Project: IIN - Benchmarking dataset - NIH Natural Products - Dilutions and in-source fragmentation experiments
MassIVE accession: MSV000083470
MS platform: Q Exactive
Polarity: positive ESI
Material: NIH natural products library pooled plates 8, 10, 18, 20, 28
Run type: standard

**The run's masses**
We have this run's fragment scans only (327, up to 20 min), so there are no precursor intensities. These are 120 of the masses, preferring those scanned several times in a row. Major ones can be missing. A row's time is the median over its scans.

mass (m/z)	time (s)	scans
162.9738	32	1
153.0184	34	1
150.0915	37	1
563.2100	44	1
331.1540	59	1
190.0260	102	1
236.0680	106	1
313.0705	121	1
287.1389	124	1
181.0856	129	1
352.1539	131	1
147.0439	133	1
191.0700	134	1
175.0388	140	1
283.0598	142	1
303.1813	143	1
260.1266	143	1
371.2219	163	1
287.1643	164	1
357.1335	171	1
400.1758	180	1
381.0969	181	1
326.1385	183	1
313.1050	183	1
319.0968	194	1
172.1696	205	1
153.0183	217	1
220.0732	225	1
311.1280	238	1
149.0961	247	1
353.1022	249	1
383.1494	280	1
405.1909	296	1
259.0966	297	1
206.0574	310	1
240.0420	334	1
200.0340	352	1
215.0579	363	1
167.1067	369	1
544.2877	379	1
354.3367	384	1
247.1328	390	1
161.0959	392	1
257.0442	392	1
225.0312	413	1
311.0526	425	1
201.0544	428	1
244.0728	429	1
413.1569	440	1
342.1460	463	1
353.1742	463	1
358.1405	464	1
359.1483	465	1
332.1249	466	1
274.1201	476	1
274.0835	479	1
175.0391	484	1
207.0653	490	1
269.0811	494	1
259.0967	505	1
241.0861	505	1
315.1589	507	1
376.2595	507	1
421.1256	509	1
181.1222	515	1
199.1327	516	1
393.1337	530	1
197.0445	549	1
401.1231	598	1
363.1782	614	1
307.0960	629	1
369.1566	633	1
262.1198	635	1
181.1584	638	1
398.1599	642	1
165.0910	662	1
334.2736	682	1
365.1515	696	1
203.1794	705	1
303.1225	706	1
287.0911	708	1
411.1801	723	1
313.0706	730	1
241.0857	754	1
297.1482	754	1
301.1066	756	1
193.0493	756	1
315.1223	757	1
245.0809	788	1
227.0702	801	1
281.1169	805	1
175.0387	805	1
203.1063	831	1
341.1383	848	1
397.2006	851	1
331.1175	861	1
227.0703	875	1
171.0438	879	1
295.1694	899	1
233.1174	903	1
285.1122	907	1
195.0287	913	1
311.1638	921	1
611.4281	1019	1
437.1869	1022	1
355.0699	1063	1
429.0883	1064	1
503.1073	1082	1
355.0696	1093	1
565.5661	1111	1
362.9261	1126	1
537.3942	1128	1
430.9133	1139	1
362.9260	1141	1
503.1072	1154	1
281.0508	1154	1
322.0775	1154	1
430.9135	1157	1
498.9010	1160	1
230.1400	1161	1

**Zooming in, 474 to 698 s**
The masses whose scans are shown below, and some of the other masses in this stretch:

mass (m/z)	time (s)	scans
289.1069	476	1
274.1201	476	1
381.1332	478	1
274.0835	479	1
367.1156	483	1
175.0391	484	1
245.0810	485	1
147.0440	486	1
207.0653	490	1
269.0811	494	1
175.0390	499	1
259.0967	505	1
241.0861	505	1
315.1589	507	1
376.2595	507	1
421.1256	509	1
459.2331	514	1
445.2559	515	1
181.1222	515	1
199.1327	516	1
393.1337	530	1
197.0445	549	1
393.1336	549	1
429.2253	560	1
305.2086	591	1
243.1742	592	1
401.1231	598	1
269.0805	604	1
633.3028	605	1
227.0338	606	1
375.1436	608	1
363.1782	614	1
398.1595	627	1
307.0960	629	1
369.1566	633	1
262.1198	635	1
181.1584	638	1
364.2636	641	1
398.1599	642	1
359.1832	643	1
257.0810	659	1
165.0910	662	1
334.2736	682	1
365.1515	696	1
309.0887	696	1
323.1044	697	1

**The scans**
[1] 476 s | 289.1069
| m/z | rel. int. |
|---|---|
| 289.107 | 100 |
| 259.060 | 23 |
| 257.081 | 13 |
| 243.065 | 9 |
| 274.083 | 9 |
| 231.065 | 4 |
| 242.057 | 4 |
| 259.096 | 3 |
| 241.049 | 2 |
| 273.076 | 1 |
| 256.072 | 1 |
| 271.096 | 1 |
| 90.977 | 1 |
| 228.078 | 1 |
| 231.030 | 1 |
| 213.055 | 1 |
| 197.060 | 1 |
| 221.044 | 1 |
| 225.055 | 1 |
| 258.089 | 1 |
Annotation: Level 2: 5,10-dimethoxy-2,2-dimethylpyrano[3,2-g]chromen-8-one | C16H16O5 | [M+H]+ | C1=CC(C)(C)Oc2c1c(OC)c1ccc(=O)oc1c2OC.
Peak formulas, by exact mass:
  197.060 = C13H9O2+
  231.065 = C13H11O4+
  241.049 = C14H9O4+
  242.057 = C14H10O4+•
  243.065 = C14H11O4+
  257.081 = C15H13O4+
  259.060 = C14H11O5+
  259.096 = C15H15O4+
  271.096 = C16H15O4+
  273.076 = C15H13O5+
  274.083 = C15H14O5+•
  289.107 = precursor

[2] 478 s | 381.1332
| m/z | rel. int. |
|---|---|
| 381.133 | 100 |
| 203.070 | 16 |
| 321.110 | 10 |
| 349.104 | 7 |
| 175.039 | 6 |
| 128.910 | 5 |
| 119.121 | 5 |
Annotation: Tentative composition C22H21O6+.

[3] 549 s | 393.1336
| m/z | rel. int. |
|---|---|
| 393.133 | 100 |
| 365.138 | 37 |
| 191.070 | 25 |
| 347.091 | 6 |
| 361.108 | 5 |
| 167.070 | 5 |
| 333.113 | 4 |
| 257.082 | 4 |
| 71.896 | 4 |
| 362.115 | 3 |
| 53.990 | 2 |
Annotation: The ion is C23H21O6+. Likely class: Isoflavonoids.
Peak formulas, by exact mass:
  167.070 = C9H11O3+
  191.070 = C11H11O3+
  333.113 = C21H17O4+
  347.091 = C21H15O5+
  361.108 = C22H17O5+
  365.138 = C22H21O5+
  393.133 = precursor

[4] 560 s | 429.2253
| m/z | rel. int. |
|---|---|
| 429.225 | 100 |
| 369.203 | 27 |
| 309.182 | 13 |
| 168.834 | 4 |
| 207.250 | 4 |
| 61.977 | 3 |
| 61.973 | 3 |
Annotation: The ion is C23H34NaO6+.
Peak formulas, by exact mass:
  309.182 = C19H26NaO2+
  369.203 = C21H30NaO4+
  429.225 = precursor

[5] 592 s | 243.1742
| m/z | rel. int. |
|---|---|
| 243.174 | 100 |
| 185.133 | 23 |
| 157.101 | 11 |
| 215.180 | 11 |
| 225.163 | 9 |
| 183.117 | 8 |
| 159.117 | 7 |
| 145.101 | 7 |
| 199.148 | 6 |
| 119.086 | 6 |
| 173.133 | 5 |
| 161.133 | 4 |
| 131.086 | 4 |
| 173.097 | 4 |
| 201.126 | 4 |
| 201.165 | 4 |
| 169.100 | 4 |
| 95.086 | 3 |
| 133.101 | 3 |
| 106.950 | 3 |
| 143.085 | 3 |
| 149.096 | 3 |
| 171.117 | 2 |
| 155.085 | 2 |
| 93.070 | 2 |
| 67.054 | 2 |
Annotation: The ion is C17H23O+.
Peak formulas, by exact mass:
  67.054 = C5H7+
  93.070 = C7H9+
  95.086 = C7H11+
  119.086 = C9H11+
  131.086 = C10H11+
  133.101 = C10H13+
  143.085 = C11H11+
  145.101 = C11H13+
  149.096 = C10H13O+
  155.085 = C12H11+
  157.101 = C12H13+
  159.117 = C12H15+
  161.133 = C12H17+
  169.100 = C13H13+
  171.117 = C13H15+
  173.133 = C13H17+
  183.117 = C14H15+
  185.133 = C14H17+
  199.148 = C15H19+
  215.180 = C16H23+
  225.163 = C17H21+
  243.174 = precursor

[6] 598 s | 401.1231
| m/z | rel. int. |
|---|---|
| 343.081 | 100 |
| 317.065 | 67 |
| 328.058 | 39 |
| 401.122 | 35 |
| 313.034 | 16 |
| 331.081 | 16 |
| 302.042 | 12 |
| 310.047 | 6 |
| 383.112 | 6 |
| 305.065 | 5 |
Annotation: C21H21O8+; most likely C21H20O8 as [M+H]+. No structure assigned. Likely class: Benzopyrans.
Chance of each structure for C21H20O8 [M+H]+:
  COc1c2c(c(O)c3c(=O)c4c(OC)c(O)ccc4oc13)C1CCCC(C)(O2)O1 (0.27)
  COc1ccc(O)c2c(=O)c3c(O)c4c(c(OC)c3oc12)OC1(C)CCCC4O1 (in silico) (0.04)
  none of these (0.69)
Peak formulas, by exact mass:
  302.042 = C15H10O7+•
  305.065 = C15H13O7+
  313.034 = C16H9O7+
  317.065 = C16H13O7+
  328.058 = C17H12O7+•
  331.081 = C17H15O7+
  343.081 = C18H15O7+
  383.112 = C21H19O7+
  401.122 = precursor

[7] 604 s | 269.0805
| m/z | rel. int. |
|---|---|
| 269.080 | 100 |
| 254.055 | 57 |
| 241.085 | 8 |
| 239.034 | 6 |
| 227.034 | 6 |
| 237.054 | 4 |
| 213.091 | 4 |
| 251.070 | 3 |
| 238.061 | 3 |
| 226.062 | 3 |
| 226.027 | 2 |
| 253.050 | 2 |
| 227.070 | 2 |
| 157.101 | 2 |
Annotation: The ion is C16H13O4+.

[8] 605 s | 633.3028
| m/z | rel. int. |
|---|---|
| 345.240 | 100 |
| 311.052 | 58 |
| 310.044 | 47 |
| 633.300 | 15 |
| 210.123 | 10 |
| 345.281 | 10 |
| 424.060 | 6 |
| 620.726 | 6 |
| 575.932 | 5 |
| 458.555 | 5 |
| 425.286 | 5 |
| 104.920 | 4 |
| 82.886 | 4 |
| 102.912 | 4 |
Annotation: C35H46NaO9+; most likely C35H46O9 as [M+Na]+. No structure assigned. Likely class: Prenol lipids.
Chance of each structure for C35H46O9 [M+Na]+:
  Asperphenalenone M, CC(=CCC1(O)C(=O)c2c(O)cc(C)c3c(O)c(C)c(O)c(c23)C1=O)CCC=C(C)CCC(O)C1(C)CCC(C(C)(C)O)O1 (0.10)
  Asperphenalenone E, CC(=CCCC(C)=CCC1(O)C(=O)c2c(O)cc(C)c3c(O)c(C)c(O)c(c23)C1=O)CCC=C(CO)CCC(O)C(C)(C)O (0.09)
  none of these (0.81)
Peak formulas, by exact mass:
  310.044 = C15H11NaO6+•
  311.052 = C15H12NaO6+
  345.240 = C20H34NaO3+
  633.300 = precursor

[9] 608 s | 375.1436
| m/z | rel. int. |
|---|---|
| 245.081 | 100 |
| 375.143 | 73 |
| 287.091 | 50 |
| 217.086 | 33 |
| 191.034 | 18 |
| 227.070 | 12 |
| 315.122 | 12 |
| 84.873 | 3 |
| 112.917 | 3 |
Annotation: C20H23O7+; most likely C20H22O7 as [M+H]+. No structure assigned. Likely class: Coumarins and derivatives.
Chance of each structure for C20H22O7 [M+H]+:
  CC(=O)OC(C)(C)C1Oc2cc3oc(=O)ccc3cc2C1OC(=O)C(C)C (0.23)
  CC(=O)OC1c2cc3ccc(=O)oc3cc2OC1C(C)(C)OC(=O)C(C)C (in silico) (0.10)
  CC(=O)OC(C)(C)C1Oc2ccc3ccc(=O)oc3c2C1OC(=O)C(C)C (0.04)
  none of these (0.63)
Peak formulas, by exact mass:
  191.034 = C10H7O4+
  217.086 = C13H13O3+
  227.070 = C14H11O3+
  245.081 = C14H13O4+
  287.091 = C16H15O5+
  315.122 = C18H19O5+
  375.143 = precursor

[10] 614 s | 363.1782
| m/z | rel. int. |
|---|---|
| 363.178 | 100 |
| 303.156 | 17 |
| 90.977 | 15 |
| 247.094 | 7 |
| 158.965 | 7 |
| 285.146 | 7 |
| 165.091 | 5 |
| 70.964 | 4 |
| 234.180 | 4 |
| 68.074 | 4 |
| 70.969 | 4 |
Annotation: The ion is C18H28NaO6+.

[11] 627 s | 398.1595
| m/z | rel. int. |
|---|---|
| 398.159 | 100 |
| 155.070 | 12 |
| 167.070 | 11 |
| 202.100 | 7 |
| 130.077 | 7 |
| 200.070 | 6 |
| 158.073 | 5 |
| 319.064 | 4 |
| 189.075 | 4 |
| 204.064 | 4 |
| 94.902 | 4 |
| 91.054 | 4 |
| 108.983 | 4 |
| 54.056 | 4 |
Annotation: [M+H]+ of C22H23NO6; best candidate, uncertain: COc1oc(C2CC(=CC(C)=Cc3ccc([N+](=O)[O-])cc3)CO2)c(C)c(=O)c1C. A better scan would help confirm this.
Chance of each structure for C22H23NO6 [M+H]+:
  COc1oc(C2CC(=CC(C)=Cc3ccc([N+](=O)[O-])cc3)CO2)c(C)c(=O)c1C (0.65)
  none of these (0.35)
Peak formulas, by exact mass:
  91.054 = C7H7+
  130.077 = C10H10+•
  155.070 = C8H11O3+
  158.073 = C11H10O+•
  167.070 = C9H11O3+
  189.075 = C8H13O5+
  200.070 = C12H10NO2+
  398.159 = precursor

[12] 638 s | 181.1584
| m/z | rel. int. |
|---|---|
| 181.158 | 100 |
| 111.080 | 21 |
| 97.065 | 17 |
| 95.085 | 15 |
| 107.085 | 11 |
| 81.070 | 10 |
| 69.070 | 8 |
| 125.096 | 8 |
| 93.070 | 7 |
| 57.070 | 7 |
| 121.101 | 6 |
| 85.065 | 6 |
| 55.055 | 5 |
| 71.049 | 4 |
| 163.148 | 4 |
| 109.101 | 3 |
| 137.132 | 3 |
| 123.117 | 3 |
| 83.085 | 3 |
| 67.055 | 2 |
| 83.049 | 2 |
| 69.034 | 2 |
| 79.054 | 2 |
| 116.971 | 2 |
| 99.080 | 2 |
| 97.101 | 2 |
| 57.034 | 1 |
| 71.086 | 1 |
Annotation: The ion is C12H21O+.
Peak formulas, by exact mass:
  55.055 = C4H7+
  57.034 = C3H5O+
  57.070 = C4H9+
  67.055 = C5H7+
  69.034 = C4H5O+
  69.070 = C5H9+
  71.049 = C4H7O+
  71.086 = C5H11+
  79.054 = C6H7+
  81.070 = C6H9+
  83.049 = C5H7O+
  83.085 = C6H11+
  85.065 = C5H9O+
  93.070 = C7H9+
  95.085 = C7H11+
  97.065 = C6H9O+
  97.101 = C7H13+
  99.080 = C6H11O+
  107.085 = C8H11+
  109.101 = C8H13+
  111.080 = C7H11O+
  121.101 = C9H13+
  123.117 = C9H15+
  125.096 = C8H13O+
  137.132 = C10H17+
  163.148 = C12H19+
  181.158 = precursor

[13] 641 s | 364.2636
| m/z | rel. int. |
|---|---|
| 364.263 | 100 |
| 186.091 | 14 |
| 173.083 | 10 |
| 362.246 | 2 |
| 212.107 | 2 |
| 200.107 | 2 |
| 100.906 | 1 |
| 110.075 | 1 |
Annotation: [M+H]+ of C25H33NO; a weak lead is CCC=CCC=CCC=CCCCCCc1cc(=O)c2ccccc2n1C or something close to it.
Peak formulas, by exact mass:
  173.083 = C11H11NO+•
  186.091 = C12H12NO+
  200.107 = C13H14NO+
  212.107 = C14H14NO+
  364.263 = precursor

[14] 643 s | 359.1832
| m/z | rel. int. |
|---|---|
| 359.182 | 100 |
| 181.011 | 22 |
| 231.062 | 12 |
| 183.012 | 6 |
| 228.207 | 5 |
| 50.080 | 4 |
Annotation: Tentative composition C19H28NaO5+.
Peak formulas, by exact mass:
  181.011 = C6H6NaO5+
  231.062 = C11H12NaO4+
  359.182 = precursor

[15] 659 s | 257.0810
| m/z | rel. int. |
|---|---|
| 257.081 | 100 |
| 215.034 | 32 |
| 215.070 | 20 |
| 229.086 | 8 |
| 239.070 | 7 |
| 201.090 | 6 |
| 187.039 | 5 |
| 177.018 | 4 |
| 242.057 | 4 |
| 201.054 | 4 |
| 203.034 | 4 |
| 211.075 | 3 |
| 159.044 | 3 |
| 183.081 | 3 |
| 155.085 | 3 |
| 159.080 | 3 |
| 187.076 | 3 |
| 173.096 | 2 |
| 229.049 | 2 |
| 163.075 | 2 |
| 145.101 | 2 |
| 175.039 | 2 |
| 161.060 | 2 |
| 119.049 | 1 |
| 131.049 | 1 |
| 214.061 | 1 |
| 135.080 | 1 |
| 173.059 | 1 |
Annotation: The ion is C15H13O4+.
Peak formulas, by exact mass:
  119.049 = C8H7O+
  131.049 = C9H7O+
  155.085 = C12H11+
  159.044 = C10H7O2+
  159.080 = C11H11O+
  161.060 = C10H9O2+
  173.096 = C12H13O+
  175.039 = C10H7O3+
  177.018 = C9H5O4+
  183.081 = C13H11O+
  187.039 = C11H7O3+
  187.076 = C12H11O2+
  201.054 = C12H9O3+
  201.090 = C13H13O2+
  203.034 = C11H7O4+
  211.075 = C14H11O2+
  215.034 = C12H7O4+
  215.070 = C13H11O3+
  229.049 = C13H9O4+
  229.086 = C14H13O3+
  239.070 = C15H11O3+
  242.057 = C14H10O4+•
  257.081 = precursor

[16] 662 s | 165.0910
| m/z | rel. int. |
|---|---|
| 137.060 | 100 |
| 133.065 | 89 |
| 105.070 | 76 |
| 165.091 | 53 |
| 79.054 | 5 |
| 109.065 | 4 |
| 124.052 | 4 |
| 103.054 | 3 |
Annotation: Putatively Isoeugenol (C10H12O2, [M+H]+): CC=Cc1ccc(O)c(OC)c1.
Peak formulas, by exact mass:
  105.070 = C8H9+
  109.065 = C7H9O+
  133.065 = C9H9O+
  137.060 = C8H9O2+
  165.091 = precursor

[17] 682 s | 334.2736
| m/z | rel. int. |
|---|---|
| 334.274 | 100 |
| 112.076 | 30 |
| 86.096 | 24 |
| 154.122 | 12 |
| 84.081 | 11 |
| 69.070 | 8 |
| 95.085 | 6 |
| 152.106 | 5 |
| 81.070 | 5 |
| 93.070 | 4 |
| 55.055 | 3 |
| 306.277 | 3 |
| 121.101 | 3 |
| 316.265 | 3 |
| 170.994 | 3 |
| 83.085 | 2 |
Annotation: The ion is C21H36NO2+.
Peak formulas, by exact mass:
  55.055 = C4H7+
  69.070 = C5H9+
  81.070 = C6H9+
  83.085 = C6H11+
  84.081 = C5H10N+
  86.096 = C5H12N+
  93.070 = C7H9+
  95.085 = C7H11+
  112.076 = C6H10NO+
  121.101 = C9H13+
  152.106 = C9H14NO+
  154.122 = C9H16NO+
  334.274 = precursor

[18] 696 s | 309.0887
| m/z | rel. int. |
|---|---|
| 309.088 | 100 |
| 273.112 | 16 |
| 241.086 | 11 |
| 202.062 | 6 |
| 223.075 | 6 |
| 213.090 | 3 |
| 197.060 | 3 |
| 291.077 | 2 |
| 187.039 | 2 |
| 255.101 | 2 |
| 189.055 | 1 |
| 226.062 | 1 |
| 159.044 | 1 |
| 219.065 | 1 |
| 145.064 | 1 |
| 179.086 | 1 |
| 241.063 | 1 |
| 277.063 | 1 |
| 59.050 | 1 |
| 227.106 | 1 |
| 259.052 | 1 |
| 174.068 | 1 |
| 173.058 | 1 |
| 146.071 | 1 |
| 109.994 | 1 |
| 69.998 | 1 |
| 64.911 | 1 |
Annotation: C16H18ClO4+; most likely C16H17ClO4 as [M+H]+. No structure assigned.
Peak formulas, by exact mass:
  59.050 = C3H7O+
  145.064 = C10H9O+
  159.044 = C10H7O2+
  179.086 = C14H11+
  187.039 = C11H7O3+
  189.055 = C11H9O3+
  197.060 = C13H9O2+
  202.062 = C12H10O3+•
  213.090 = C14H13O2+
  219.065 = C12H11O4+
  223.075 = C15H11O2+
  227.106 = C15H15O2+
  241.063 = C12H14ClO3+
  241.086 = C15H13O3+
  255.101 = C16H15O3+
  259.052 = C15H12ClO2+
  273.112 = C16H17O4+
  277.063 = C15H14ClO3+
  309.088 = precursor

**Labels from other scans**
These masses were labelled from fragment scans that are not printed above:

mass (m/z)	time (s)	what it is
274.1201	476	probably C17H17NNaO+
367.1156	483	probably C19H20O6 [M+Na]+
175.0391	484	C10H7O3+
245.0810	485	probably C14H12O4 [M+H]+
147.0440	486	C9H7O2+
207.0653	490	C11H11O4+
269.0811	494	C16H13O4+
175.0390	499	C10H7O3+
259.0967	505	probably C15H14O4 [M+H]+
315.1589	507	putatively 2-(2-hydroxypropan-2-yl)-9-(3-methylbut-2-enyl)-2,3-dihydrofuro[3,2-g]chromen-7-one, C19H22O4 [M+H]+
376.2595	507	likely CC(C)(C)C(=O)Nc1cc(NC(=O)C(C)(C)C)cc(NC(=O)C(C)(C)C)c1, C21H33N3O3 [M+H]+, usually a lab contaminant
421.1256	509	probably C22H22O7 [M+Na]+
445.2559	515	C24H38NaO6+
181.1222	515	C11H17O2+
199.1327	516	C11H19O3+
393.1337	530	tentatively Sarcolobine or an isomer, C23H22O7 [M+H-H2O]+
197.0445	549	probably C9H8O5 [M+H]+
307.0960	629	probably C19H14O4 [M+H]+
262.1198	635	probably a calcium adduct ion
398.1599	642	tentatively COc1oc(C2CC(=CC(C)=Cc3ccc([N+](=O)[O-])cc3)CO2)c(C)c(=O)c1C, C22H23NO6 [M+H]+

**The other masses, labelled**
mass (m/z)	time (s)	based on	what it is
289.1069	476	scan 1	putatively 5,10-dimethoxy-2,2-dimethylpyrano[3,2-g]chromen-8-one, C16H16O5 [M+H]+
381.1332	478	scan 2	tentatively C22H21O6+
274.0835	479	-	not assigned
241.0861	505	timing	probably [M+H-H2O]+ of the molecule that gives 259.0967 (C15H14O4)
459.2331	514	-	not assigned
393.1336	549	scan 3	C23H21O6+
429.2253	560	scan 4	C23H34NaO6+
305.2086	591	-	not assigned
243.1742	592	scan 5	C17H23O+
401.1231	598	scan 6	probably C21H20O8 [M+H]+
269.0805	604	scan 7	probably C16H13O4+
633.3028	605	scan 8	probably C35H46O9 [M+Na]+
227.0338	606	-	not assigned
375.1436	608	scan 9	probably C20H22O7 [M+H]+
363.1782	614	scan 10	probably C18H28NaO6+
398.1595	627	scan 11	tentatively COc1oc(C2CC(=CC(C)=Cc3ccc([N+](=O)[O-])cc3)CO2)c(C)c(=O)c1C, C22H23NO6 [M+H]+
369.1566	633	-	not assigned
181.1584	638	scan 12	C12H21O+
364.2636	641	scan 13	tentatively CCC=CCC=CCC=CCCCCCc1cc(=O)c2ccccc2n1C or an isomer, C25H33NO [M+H]+
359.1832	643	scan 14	tentatively C19H28NaO5+
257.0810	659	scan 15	C15H13O4+
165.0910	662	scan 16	putatively Isoeugenol, C10H12O2 [M+H]+
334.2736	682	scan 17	C21H36NO2+
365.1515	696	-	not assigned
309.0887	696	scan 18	probably C16H17ClO4 [M+H]+
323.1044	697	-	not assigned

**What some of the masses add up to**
- At 505 s, 2 masses probably come from one molecule, C15H14O4: 259.0967 [M+H]+ and 241.0861 [M+H-H2O]+.